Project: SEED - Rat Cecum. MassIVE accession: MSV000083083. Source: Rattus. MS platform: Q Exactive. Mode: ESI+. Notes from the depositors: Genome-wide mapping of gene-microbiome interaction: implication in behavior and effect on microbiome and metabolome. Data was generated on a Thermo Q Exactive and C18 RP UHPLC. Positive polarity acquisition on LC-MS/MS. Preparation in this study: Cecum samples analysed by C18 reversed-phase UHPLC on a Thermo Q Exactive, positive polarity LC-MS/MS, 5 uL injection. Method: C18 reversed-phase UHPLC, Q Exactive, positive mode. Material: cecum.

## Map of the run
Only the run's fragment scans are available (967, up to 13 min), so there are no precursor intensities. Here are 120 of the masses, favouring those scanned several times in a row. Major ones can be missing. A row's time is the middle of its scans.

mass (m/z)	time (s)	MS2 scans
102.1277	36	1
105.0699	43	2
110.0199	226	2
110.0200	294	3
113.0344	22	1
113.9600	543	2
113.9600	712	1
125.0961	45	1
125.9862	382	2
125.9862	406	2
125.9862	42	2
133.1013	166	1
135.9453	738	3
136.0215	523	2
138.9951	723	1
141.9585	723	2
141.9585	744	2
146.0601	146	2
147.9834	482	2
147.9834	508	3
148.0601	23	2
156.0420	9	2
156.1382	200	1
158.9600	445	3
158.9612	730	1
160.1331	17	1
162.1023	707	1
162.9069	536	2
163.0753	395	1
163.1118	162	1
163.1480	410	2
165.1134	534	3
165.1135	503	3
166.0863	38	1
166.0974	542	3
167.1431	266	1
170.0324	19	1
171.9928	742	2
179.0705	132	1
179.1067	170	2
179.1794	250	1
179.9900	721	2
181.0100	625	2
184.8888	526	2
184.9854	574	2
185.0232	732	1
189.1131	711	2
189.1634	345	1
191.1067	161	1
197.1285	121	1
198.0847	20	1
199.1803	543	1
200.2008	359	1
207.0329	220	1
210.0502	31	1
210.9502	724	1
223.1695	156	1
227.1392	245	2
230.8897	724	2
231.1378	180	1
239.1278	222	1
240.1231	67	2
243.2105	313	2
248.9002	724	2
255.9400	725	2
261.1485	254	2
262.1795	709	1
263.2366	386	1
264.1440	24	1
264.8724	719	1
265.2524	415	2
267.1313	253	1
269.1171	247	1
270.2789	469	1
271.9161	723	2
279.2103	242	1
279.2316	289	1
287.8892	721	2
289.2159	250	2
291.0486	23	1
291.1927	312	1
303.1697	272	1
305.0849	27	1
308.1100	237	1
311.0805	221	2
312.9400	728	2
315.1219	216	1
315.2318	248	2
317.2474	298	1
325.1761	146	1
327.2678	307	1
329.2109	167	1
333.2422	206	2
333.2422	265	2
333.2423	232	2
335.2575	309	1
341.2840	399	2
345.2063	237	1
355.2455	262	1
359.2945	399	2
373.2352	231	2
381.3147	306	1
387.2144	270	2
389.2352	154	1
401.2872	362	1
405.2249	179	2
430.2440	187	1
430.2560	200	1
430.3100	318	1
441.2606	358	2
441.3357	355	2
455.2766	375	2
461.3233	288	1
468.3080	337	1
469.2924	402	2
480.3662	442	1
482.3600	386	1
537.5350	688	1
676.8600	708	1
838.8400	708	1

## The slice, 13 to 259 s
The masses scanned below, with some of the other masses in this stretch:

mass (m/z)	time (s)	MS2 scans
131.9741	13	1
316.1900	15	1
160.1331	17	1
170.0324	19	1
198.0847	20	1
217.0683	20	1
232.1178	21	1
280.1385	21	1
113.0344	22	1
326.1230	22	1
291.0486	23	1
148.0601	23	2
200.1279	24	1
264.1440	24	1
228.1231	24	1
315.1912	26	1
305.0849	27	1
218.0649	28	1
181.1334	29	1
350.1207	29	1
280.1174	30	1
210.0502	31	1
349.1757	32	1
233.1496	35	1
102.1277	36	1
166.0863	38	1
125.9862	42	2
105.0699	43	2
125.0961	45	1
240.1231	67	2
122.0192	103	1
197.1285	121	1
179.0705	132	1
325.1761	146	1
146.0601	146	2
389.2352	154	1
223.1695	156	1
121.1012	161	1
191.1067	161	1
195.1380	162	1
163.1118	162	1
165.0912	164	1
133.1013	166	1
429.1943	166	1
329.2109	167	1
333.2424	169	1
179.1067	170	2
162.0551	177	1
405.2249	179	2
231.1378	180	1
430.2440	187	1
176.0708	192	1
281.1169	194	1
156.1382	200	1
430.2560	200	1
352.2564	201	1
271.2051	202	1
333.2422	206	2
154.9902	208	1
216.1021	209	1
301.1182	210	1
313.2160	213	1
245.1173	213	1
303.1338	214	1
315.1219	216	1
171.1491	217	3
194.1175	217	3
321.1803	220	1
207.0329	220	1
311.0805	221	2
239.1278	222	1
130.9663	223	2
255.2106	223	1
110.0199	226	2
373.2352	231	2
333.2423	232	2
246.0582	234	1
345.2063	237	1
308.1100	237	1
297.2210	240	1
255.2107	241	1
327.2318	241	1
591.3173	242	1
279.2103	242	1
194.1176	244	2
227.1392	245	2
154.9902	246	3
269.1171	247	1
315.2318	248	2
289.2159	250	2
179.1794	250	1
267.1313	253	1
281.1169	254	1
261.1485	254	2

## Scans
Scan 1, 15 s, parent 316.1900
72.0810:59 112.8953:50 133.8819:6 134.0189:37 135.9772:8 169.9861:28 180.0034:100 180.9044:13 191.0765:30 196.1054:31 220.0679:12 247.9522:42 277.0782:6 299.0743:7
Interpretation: Fragments with one fitting formula: 72.0810 C4H10N+.

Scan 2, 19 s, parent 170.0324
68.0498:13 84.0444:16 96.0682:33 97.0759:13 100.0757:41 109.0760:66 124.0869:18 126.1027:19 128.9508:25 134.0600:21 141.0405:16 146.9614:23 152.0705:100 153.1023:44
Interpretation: Likely inorganic or metal-containing ion. A better scan would help confirm this. (p = 0.78)

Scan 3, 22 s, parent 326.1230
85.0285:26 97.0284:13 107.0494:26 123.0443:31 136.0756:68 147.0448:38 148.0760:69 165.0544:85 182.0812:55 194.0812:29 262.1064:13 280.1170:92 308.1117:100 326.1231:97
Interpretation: [M+H-H2O]+ of C15H21NO8; probably N-Fructosyl tyrosine, O=C(O)C(Cc1ccc(O)cc1)NCC1(O)OC(CO)C(O)C1O or a near isomer. (p = 0.71). Class: Carboxylic acids and derivatives.
Assigned peaks: 326.1231 precursor; 308.1117 C15H18NO6+ (loss of H2O); 280.1170 C14H18NO5+ (loss of CH2O2); 262.1064 C14H16NO4+ (loss of CH2O2 + H2O); 194.0812 C10H12NO3+; 182.0812 C9H12NO3+; 165.0544 C9H9O3+; 148.0760 C9H10NO+; 147.0448 C9H7O2+; 136.0756 C8H10NO+; 123.0443 C7H7O2+; 107.0494 C7H7O+; 97.0284 C5H5O2+; 85.0285 C4H5O2+
Candidates for C15H21NO8 [M+H-H2O]+, with the chance of each: N-Fructosyl tyrosine, O=C(O)C(Cc1ccc(O)cc1)NCC1(O)OC(CO)C(O)C1O, p=0.25; N-(1-deoxy-fructopyranos-1-yl)-tyrosine betaine, O=C(O)C(Cc1ccc(O)cc1)NCC1(O)OCC(O)C(O)C1O, p=0.12; O=C(O)C(Cc1ccc(O)cc1)NCC(=O)C(O)C(O)C(O)CO, p=0.08; O=C(O)C(Cc1ccc(O)cc1)NC1(CO)OC(CO)C(O)C1O, p=0.07; other, p=0.48

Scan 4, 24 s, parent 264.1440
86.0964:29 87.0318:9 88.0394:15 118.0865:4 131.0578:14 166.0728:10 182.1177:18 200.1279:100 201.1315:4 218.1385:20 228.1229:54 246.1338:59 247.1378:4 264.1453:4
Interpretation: Level 3: related to the [M+H]+ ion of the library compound, CC(C)(C)C(N)C(=O)OCC(=O)C(O)C(O)C(O)CO, with -CH2O (-30.0106 Da). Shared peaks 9, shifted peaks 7. That gives C11H21NO6 ([M+H]+). The formula is firmer than the structure.
Assigned peaks: 264.1453 precursor; 246.1338 C11H20NO5+ (loss of H2O); 228.1229 C11H18NO4+ (loss of 2 H2O); 218.1385 C10H20NO4+ (loss of CH2O2); 200.1279 C10H18NO3+ (loss of CH2O2 + H2O); 182.1177 C10H16NO2+; 86.0964 C5H12N+

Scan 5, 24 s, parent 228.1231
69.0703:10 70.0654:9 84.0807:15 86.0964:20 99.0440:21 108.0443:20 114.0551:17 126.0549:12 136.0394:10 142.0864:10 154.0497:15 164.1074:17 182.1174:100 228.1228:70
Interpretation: Elutes with scan 4, and together they fit one molecule, C11H21NO6, as [M+H]+ there and [M+H-2H2O]+ here. That would make the ion C11H18NO4+.
Assigned peaks: 228.1228 precursor; 182.1174 C10H16NO2+ (loss of CH2O2); 164.1074 C10H14NO+ (loss of CH2O2 + H2O); 154.0497 C7H8NO3+ (loss of C4H10O); 142.0864 C7H12NO2+ (loss of C4H6O2); 126.0549 C6H8NO2+; 114.0551 C5H8NO2+; 108.0443 C6H6NO+; 99.0440 C5H7O2+; 86.0964 C5H12N+; 84.0807 C5H10N+; 70.0654 C4H8N+; 69.0703 C5H9+

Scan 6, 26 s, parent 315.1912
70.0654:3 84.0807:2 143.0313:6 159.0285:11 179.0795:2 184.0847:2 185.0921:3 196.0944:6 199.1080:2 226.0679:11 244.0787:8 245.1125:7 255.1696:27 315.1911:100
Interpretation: Neutral losses: C2H4O2 to 255.1696. Fragments with one fitting formula: 84.0807 C5H10N+, 70.0654 C4H8N+.

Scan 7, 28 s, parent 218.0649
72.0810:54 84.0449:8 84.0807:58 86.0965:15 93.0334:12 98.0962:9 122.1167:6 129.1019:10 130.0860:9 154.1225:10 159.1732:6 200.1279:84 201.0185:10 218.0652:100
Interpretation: Fragments with one fitting formula: 130.0860 C6H12NO2+, 93.0334 C6H5O+, 84.0807 C5H10N+, 84.0449 C4H6NO+, 72.0810 C4H10N+.

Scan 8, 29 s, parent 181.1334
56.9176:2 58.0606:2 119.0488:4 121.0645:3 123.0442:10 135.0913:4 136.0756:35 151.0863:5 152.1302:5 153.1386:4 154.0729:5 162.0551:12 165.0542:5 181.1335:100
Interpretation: Likely formula C10H16N2O ([M+H]+, ion C10H17N2O+). (p = 0.90).
Assigned peaks: 181.1335 precursor; 153.1386 C9H17N2+ (loss of CO); 151.0863 C8H11N2O+ (loss of C2H6); 136.0756 C8H10NO+ (loss of C2H7N); 135.0913 C8H11N2+ (loss of C2H6O); 121.0645 C8H9O+ (loss of C2H8N2)

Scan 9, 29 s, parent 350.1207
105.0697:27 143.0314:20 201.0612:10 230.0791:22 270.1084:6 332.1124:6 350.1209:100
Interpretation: Likely formula C15H21NO7 ([M+Na]+, ion C15H21NNaO7+). (p = 0.97).
Assigned peaks: 350.1209 precursor; 230.0791 C11H13NNaO3+; 143.0314 C4H8NaO4+; 105.0697 C8H9+

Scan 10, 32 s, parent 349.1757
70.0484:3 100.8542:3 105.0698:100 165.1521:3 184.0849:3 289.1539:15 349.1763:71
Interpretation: Ion formula probably C18H25N2O5+. (p = 0.50).
Assigned peaks: 349.1763 precursor; 289.1539 C16H21N2O3+ (loss of C2H4O2); 105.0698 C8H9+

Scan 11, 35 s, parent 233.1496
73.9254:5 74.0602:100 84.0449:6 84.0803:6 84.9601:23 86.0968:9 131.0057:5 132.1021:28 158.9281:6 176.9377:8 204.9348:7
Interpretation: Likely formula C10H20N2O4 ([M+H]+, ion C10H21N2O4+). (p = 0.97). Class: Carboxylic acids and derivatives.
Assigned peaks: 132.1021 C6H14NO2+; 86.0968 C5H12N+; 84.0803 C5H10N+; 84.0449 C4H6NO+; 74.0602 C3H8NO+
Candidates for C10H20N2O4 [M+H]+, with the chance of each: Threonylleucine, CC(C)CC(NC(=O)C(N)C(C)O)C(=O)O, p=0.17; Thr-Ile, CCC(C)C(NC(=O)C(N)C(C)O)C(=O)O, p=0.08; other, p=0.75

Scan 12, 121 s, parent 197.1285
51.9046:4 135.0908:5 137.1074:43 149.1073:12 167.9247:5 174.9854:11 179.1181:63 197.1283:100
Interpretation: Composition C10H17N2O2+; not identified further. (p = 1.00).
Assigned peaks: 197.1283 precursor; 179.1181 C10H15N2O+ (loss of H2O); 149.1073 C9H13N2+ (loss of CH4O2); 137.1074 C8H13N2+ (loss of C2H4O2); 135.0908 C8H11N2+ (loss of C2H6O2)

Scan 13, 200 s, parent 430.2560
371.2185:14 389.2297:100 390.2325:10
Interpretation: Composition C23H37NNaO5+; not identified further. This ion alone may not settle the call. (p = 0.93).
Assigned peaks: 389.2297 C21H34NaO5+ (loss of C2H3N); 371.2185 C21H32NaO4+ (loss of C2H5NO)

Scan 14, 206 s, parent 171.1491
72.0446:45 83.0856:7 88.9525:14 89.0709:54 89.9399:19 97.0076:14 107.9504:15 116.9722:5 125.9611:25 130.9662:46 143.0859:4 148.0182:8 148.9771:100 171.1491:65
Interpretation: Ion formula probably C9H19N2O+. Some main peaks are unassigned, so the spectrum may be mixed.

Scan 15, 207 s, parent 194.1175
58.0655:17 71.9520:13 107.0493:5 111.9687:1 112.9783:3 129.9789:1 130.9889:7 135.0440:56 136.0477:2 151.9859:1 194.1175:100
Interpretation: Likely formula C11H16NO2 ([M]+, ion C11H16NO2+). (p = 0.81).
Assigned peaks: 194.1175 precursor; 135.0440 C8H7O2+ (loss of C3H9N); 107.0493 C7H7O+ (loss of C4H9NO); 58.0655 C3H8N+
Candidates for C11H16NO2 [M]+, with the chance of each: (4-carboxyphenyl)methyl-trimethylazanium, C[N+](C)(C)Cc1ccc(C(=O)O)cc1, p=0.48; (3-carboxyphenyl)methyl-trimethylazanium, C[N+](C)(C)Cc1cccc(C(=O)O)c1, p=0.03; other, p=0.49

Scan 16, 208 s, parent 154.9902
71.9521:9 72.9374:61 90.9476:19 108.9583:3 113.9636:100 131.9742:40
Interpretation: Likely inorganic or metal-containing ion. (p = 0.80)

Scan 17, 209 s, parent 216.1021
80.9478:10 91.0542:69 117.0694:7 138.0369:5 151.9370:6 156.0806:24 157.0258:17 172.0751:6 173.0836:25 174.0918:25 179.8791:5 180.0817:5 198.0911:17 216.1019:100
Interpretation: Composition C13H14NO2+; not identified further. (p = 0.99).
Assigned peaks: 216.1019 precursor; 198.0911 C13H12NO+ (loss of H2O); 180.0817 C13H10N+ (loss of 2 H2O); 174.0918 C11H12NO+ (loss of C2H2O); 173.0836 C11H11NO+•; 172.0751 C11H10NO+ (loss of C2H4O); 156.0806 C11H10N+ (loss of C2H4O2); 117.0694 C9H9+ (loss of C4H5NO2); 91.0542 C7H7+

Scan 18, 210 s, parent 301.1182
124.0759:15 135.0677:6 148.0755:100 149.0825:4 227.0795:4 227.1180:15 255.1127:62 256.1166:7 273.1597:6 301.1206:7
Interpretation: Likely formula C16H16N2O4 ([M+H]+, ion C16H17N2O4+). (p = 0.89).
Assigned peaks: 301.1206 precursor; 255.1127 C15H15N2O2+ (loss of CH2O2); 227.1180 C14H15N2O+ (loss of C2H2O3); 148.0755 C9H10NO+; 124.0759 C7H10NO+

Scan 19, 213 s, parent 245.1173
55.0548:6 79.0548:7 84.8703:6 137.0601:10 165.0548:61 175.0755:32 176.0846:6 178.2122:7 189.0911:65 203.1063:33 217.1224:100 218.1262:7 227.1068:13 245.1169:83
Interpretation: Composition C15H17O3+; not identified further. (p = 1.00).
Assigned peaks: 245.1169 precursor; 227.1068 C15H15O2+ (loss of H2O); 217.1224 C14H17O2+ (loss of CO); 203.1063 C13H15O2+ (loss of C2H2O); 189.0911 C12H13O2+ (loss of C3H4O); 175.0755 C11H11O2+ (loss of C4H6O); 165.0548 C9H9O3+ (loss of C6H8); 137.0601 C8H9O2+; 79.0548 C6H7+; 55.0548 C4H7+

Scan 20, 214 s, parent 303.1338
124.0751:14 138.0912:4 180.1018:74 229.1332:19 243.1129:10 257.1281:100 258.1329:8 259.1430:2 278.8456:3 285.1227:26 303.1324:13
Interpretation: Likely formula C16H18N2O4 ([M+H]+, ion C16H19N2O4+). (p = 0.93).
Assigned peaks: 303.1324 precursor; 285.1227 C16H17N2O3+ (loss of H2O); 257.1281 C15H17N2O2+ (loss of CH2O2); 243.1129 C14H15N2O2+ (loss of C2H4O2); 229.1332 C14H17N2O+ (loss of C2H2O3); 180.1018 C10H14NO2+; 138.0912 C8H12NO+; 124.0751 C7H10NO+
Candidates for C16H18N2O4 [M+H]+, with the chance of each: C=CC1=C(C)C(=CC2=C(C)C(CCC(=O)O)C(=O)N2)NC1=O, p=0.17; other, p=0.83

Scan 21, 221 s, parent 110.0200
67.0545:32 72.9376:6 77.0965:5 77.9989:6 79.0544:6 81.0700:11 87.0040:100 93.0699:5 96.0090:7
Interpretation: Likely inorganic or metal-containing ion. A better scan would help confirm this. (p = 0.90)

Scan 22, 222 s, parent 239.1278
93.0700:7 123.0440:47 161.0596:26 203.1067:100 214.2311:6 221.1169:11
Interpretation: Likely formula C13H18O4 ([M+H]+, ion C13H19O4+). (p = 0.93).
Assigned peaks: 221.1169 C13H17O3+ (loss of H2O); 203.1067 C13H15O2+ (loss of 2 H2O); 161.0596 C10H9O2+; 123.0440 C7H7O2+; 93.0700 C7H9+
Candidates for C13H18O4 [M+H]+, with the chance of each: 7-(3,5-dihydroxyphenyl)heptanoic acid, O=C(O)CCCCCCc1cc(O)cc(O)c1 (in silico), p=0.19; other, p=0.81

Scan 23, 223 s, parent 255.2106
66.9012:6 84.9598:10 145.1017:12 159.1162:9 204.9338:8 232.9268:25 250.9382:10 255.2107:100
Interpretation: Ion formula probably C19H27+. A better scan would help confirm this.

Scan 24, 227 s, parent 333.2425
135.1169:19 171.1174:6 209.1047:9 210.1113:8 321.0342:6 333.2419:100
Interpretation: Likely formula C21H32O3 ([M+H]+, ion C21H33O3+). (p = 0.75).
Assigned peaks: 333.2419 precursor; 171.1174 C13H15+; 135.1169 C10H15+
Candidates for C21H32O3 [M+H]+, with the chance of each: 11-Hydroxyhexahydrocannabinol, CCCCCc1cc(O)c2c(c1)OC(C)(C)C1CCC(CO)CC21, p=0.40; 8-Hydroxyhexahydrocannabinol, CCCCCc1cc(O)c2c(c1)OC(C)(C)C1CC(O)C(C)CC21, p=0.11; 9-Hydroxyhexahydrocannabinol, CCCCCc1cc(O)c2c(c1)OC(C)(C)C1CCC(C)(O)CC21, p=0.06; other, p=0.43

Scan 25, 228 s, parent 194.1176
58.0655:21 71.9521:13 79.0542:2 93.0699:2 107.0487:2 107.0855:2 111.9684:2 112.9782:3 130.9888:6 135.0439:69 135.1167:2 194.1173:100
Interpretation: Likely formula C11H16NO2 ([M]+, ion C11H16NO2+). (p = 0.80).
Assigned peaks: 194.1173 precursor; 135.0439 C8H7O2+ (loss of C3H9N); 58.0655 C3H8N+
Candidates for C11H16NO2 [M]+, with the chance of each: (4-carboxyphenyl)methyl-trimethylazanium, C[N+](C)(C)Cc1ccc(C(=O)O)cc1, p=0.48; (3-carboxyphenyl)methyl-trimethylazanium, C[N+](C)(C)Cc1cccc(C(=O)O)c1, p=0.03; other, p=0.49

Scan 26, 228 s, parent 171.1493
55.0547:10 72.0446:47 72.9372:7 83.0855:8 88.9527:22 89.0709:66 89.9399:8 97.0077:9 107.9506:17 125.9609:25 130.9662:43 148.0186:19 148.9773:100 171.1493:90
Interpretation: Ion formula probably C9H19N2O+. Some main peaks are unassigned, so the spectrum may be mixed.

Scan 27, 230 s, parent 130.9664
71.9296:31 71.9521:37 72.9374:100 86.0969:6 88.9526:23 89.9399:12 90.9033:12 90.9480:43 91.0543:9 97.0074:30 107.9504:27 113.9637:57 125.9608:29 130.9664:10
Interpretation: Likely inorganic or metal-containing ion. (p = 0.80)

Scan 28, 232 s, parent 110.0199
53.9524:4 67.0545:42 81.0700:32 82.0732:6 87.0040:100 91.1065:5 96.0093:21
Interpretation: Likely inorganic or metal-containing ion. A better scan would help confirm this. (p = 0.90)

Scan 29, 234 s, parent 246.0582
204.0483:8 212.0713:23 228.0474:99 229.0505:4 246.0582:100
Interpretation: Likely formula C13H11NO2S ([M+H]+, ion C13H12NO2S+). (p = 0.92).
Assigned peaks: 246.0582 precursor; 228.0474 C13H10NOS+ (loss of H2O); 212.0713 C13H10NO2+ (loss of H2S); 204.0483 C11H10NOS+ (loss of C2H2O)

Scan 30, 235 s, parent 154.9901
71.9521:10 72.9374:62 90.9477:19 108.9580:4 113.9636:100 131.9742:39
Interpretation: Likely inorganic or metal-containing ion. (p = 0.80)

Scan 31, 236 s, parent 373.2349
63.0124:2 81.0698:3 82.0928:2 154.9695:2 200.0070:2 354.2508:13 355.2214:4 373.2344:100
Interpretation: Ion formula probably C21H34NaO4+.

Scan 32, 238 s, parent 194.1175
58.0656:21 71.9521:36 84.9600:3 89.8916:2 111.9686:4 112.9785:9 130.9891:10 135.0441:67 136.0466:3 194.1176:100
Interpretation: Likely formula C11H16NO2 ([M]+, ion C11H16NO2+). (p = 0.81).
Assigned peaks: 194.1176 precursor; 135.0441 C8H7O2+ (loss of C3H9N); 58.0656 C3H8N+
Candidates for C11H16NO2 [M]+, with the chance of each: (4-carboxyphenyl)methyl-trimethylazanium, C[N+](C)(C)Cc1ccc(C(=O)O)cc1, p=0.48; (3-carboxyphenyl)methyl-trimethylazanium, C[N+](C)(C)Cc1cccc(C(=O)O)c1, p=0.03; other, p=0.49

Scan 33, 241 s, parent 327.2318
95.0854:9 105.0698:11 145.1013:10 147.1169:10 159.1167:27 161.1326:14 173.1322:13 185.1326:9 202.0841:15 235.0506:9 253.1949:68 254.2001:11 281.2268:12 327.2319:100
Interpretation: Composition C22H31O2+; not identified further. (p = 1.00). Class: Steroids and steroid derivatives.
Assigned peaks: 327.2319 precursor; 281.2268 C21H29+ (loss of CH2O2); 253.1949 C19H25+ (loss of C3H6O2); 185.1326 C14H17+; 173.1322 C13H17+; 161.1326 C12H17+; 159.1167 C12H15+; 147.1169 C11H15+; 145.1013 C11H13+; 105.0698 C8H9+; 95.0854 C7H11+

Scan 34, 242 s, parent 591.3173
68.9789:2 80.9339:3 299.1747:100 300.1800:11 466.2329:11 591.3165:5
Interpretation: Ion formula probably C33H43N4O6+. (p = 0.55).
Assigned peaks: 591.3165 precursor; 466.2329 C26H32N3O5+; 299.1747 C18H23N2O2+

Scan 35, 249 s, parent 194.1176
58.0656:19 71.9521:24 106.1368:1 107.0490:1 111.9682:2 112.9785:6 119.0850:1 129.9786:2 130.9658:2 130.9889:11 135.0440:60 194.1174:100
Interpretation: Likely formula C11H16NO2 ([M]+, ion C11H16NO2+). (p = 0.81).
Assigned peaks: 194.1174 precursor; 135.0440 C8H7O2+ (loss of C3H9N); 58.0656 C3H8N+
Candidates for C11H16NO2 [M]+, with the chance of each: (4-carboxyphenyl)methyl-trimethylazanium, C[N+](C)(C)Cc1ccc(C(=O)O)cc1, p=0.48; (3-carboxyphenyl)methyl-trimethylazanium, C[N+](C)(C)Cc1cccc(C(=O)O)c1, p=0.03; other, p=0.49

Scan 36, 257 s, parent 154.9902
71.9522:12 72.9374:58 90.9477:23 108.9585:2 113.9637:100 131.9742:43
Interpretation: Likely inorganic or metal-containing ion. (p = 0.80)

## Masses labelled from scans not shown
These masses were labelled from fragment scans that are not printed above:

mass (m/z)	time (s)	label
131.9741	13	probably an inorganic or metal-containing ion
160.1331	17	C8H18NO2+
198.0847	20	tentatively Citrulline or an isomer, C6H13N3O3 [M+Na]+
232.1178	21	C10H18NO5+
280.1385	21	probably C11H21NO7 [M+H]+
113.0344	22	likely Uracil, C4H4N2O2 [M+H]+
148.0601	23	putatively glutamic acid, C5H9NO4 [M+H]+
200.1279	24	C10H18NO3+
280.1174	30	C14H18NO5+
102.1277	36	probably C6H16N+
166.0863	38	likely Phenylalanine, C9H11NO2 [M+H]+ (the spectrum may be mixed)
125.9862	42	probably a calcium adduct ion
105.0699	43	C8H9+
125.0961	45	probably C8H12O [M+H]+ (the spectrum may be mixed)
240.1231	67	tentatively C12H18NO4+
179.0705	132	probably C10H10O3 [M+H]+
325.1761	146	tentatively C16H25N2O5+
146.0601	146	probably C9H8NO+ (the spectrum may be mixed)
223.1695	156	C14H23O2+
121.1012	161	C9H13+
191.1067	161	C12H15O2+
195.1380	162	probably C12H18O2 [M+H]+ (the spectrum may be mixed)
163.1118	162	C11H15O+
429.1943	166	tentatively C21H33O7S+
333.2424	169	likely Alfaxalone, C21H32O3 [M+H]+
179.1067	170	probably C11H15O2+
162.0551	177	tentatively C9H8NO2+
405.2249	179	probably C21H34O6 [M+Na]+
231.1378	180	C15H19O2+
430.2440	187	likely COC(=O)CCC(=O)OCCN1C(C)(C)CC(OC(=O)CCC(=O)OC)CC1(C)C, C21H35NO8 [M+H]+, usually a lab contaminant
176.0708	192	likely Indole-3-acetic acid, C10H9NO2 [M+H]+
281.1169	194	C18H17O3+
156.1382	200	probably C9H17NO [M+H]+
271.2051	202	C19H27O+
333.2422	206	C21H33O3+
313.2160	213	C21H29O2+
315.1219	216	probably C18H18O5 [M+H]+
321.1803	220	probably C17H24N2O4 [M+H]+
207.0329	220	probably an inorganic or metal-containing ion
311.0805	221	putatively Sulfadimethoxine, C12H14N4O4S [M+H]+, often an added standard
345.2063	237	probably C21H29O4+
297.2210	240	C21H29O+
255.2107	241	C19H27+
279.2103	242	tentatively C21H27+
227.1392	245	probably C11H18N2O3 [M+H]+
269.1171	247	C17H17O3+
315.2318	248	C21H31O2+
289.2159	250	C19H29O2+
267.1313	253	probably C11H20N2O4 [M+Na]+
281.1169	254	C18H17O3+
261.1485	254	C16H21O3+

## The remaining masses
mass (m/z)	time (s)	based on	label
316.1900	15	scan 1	unknown
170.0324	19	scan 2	probably an inorganic or metal-containing ion
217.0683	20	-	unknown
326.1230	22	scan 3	likely N-Fructosyl tyrosine or an isomer, C15H21NO8 [M+H-H2O]+
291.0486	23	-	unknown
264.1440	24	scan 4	probably C11H21NO6 [M+H]+
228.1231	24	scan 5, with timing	probably [M+H-2H2O]+ of the molecule that gives 264.1440 (C11H21NO6)
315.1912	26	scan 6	unknown
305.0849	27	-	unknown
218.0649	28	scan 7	unknown
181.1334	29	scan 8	probably C10H16N2O [M+H]+
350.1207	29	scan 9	probably C15H21NO7 [M+Na]+
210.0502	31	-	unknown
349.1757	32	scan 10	tentatively C18H25N2O5+
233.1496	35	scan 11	probably C10H20N2O4 [M+H]+
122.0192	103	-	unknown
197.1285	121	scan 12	C10H17N2O2+
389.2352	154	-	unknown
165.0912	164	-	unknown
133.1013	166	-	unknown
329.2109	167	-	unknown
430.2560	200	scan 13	probably C23H37NNaO5+
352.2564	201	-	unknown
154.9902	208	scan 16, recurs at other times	probably an inorganic or metal-containing ion (perhaps background, or a peak's tail)
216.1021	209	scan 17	C13H14NO2+
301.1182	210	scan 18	probably C16H16N2O4 [M+H]+
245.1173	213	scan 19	C15H17O3+
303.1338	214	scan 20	probably C16H18N2O4 [M+H]+
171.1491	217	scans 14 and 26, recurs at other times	tentatively C9H19N2O+ (the spectrum may be mixed) (perhaps background, or a peak's tail)
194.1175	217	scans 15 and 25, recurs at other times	probably C11H16NO2 [M]+ (perhaps background, or a peak's tail)
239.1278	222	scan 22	probably C13H18O4 [M+H]+
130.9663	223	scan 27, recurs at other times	probably an inorganic or metal-containing ion (perhaps background, or a peak's tail)
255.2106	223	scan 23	tentatively C19H27+
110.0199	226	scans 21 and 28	probably an inorganic or metal-containing ion
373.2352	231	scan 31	tentatively C21H34NaO4+
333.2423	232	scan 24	probably C21H32O3 [M+H]+
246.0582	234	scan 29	probably C13H11NO2S [M+H]+
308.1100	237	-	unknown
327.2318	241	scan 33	C22H31O2+
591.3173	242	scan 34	tentatively C33H43N4O6+
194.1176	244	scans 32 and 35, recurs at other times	probably C11H16NO2 [M]+ (perhaps background, or a peak's tail)
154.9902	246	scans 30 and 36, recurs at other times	probably an inorganic or metal-containing ion (perhaps background, or a peak's tail)
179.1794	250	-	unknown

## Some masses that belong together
- At 24 s, 2 masses probably come from one molecule, C11H21NO6: 264.1440 [M+H]+ and 228.1231 [M+H-2H2O]+.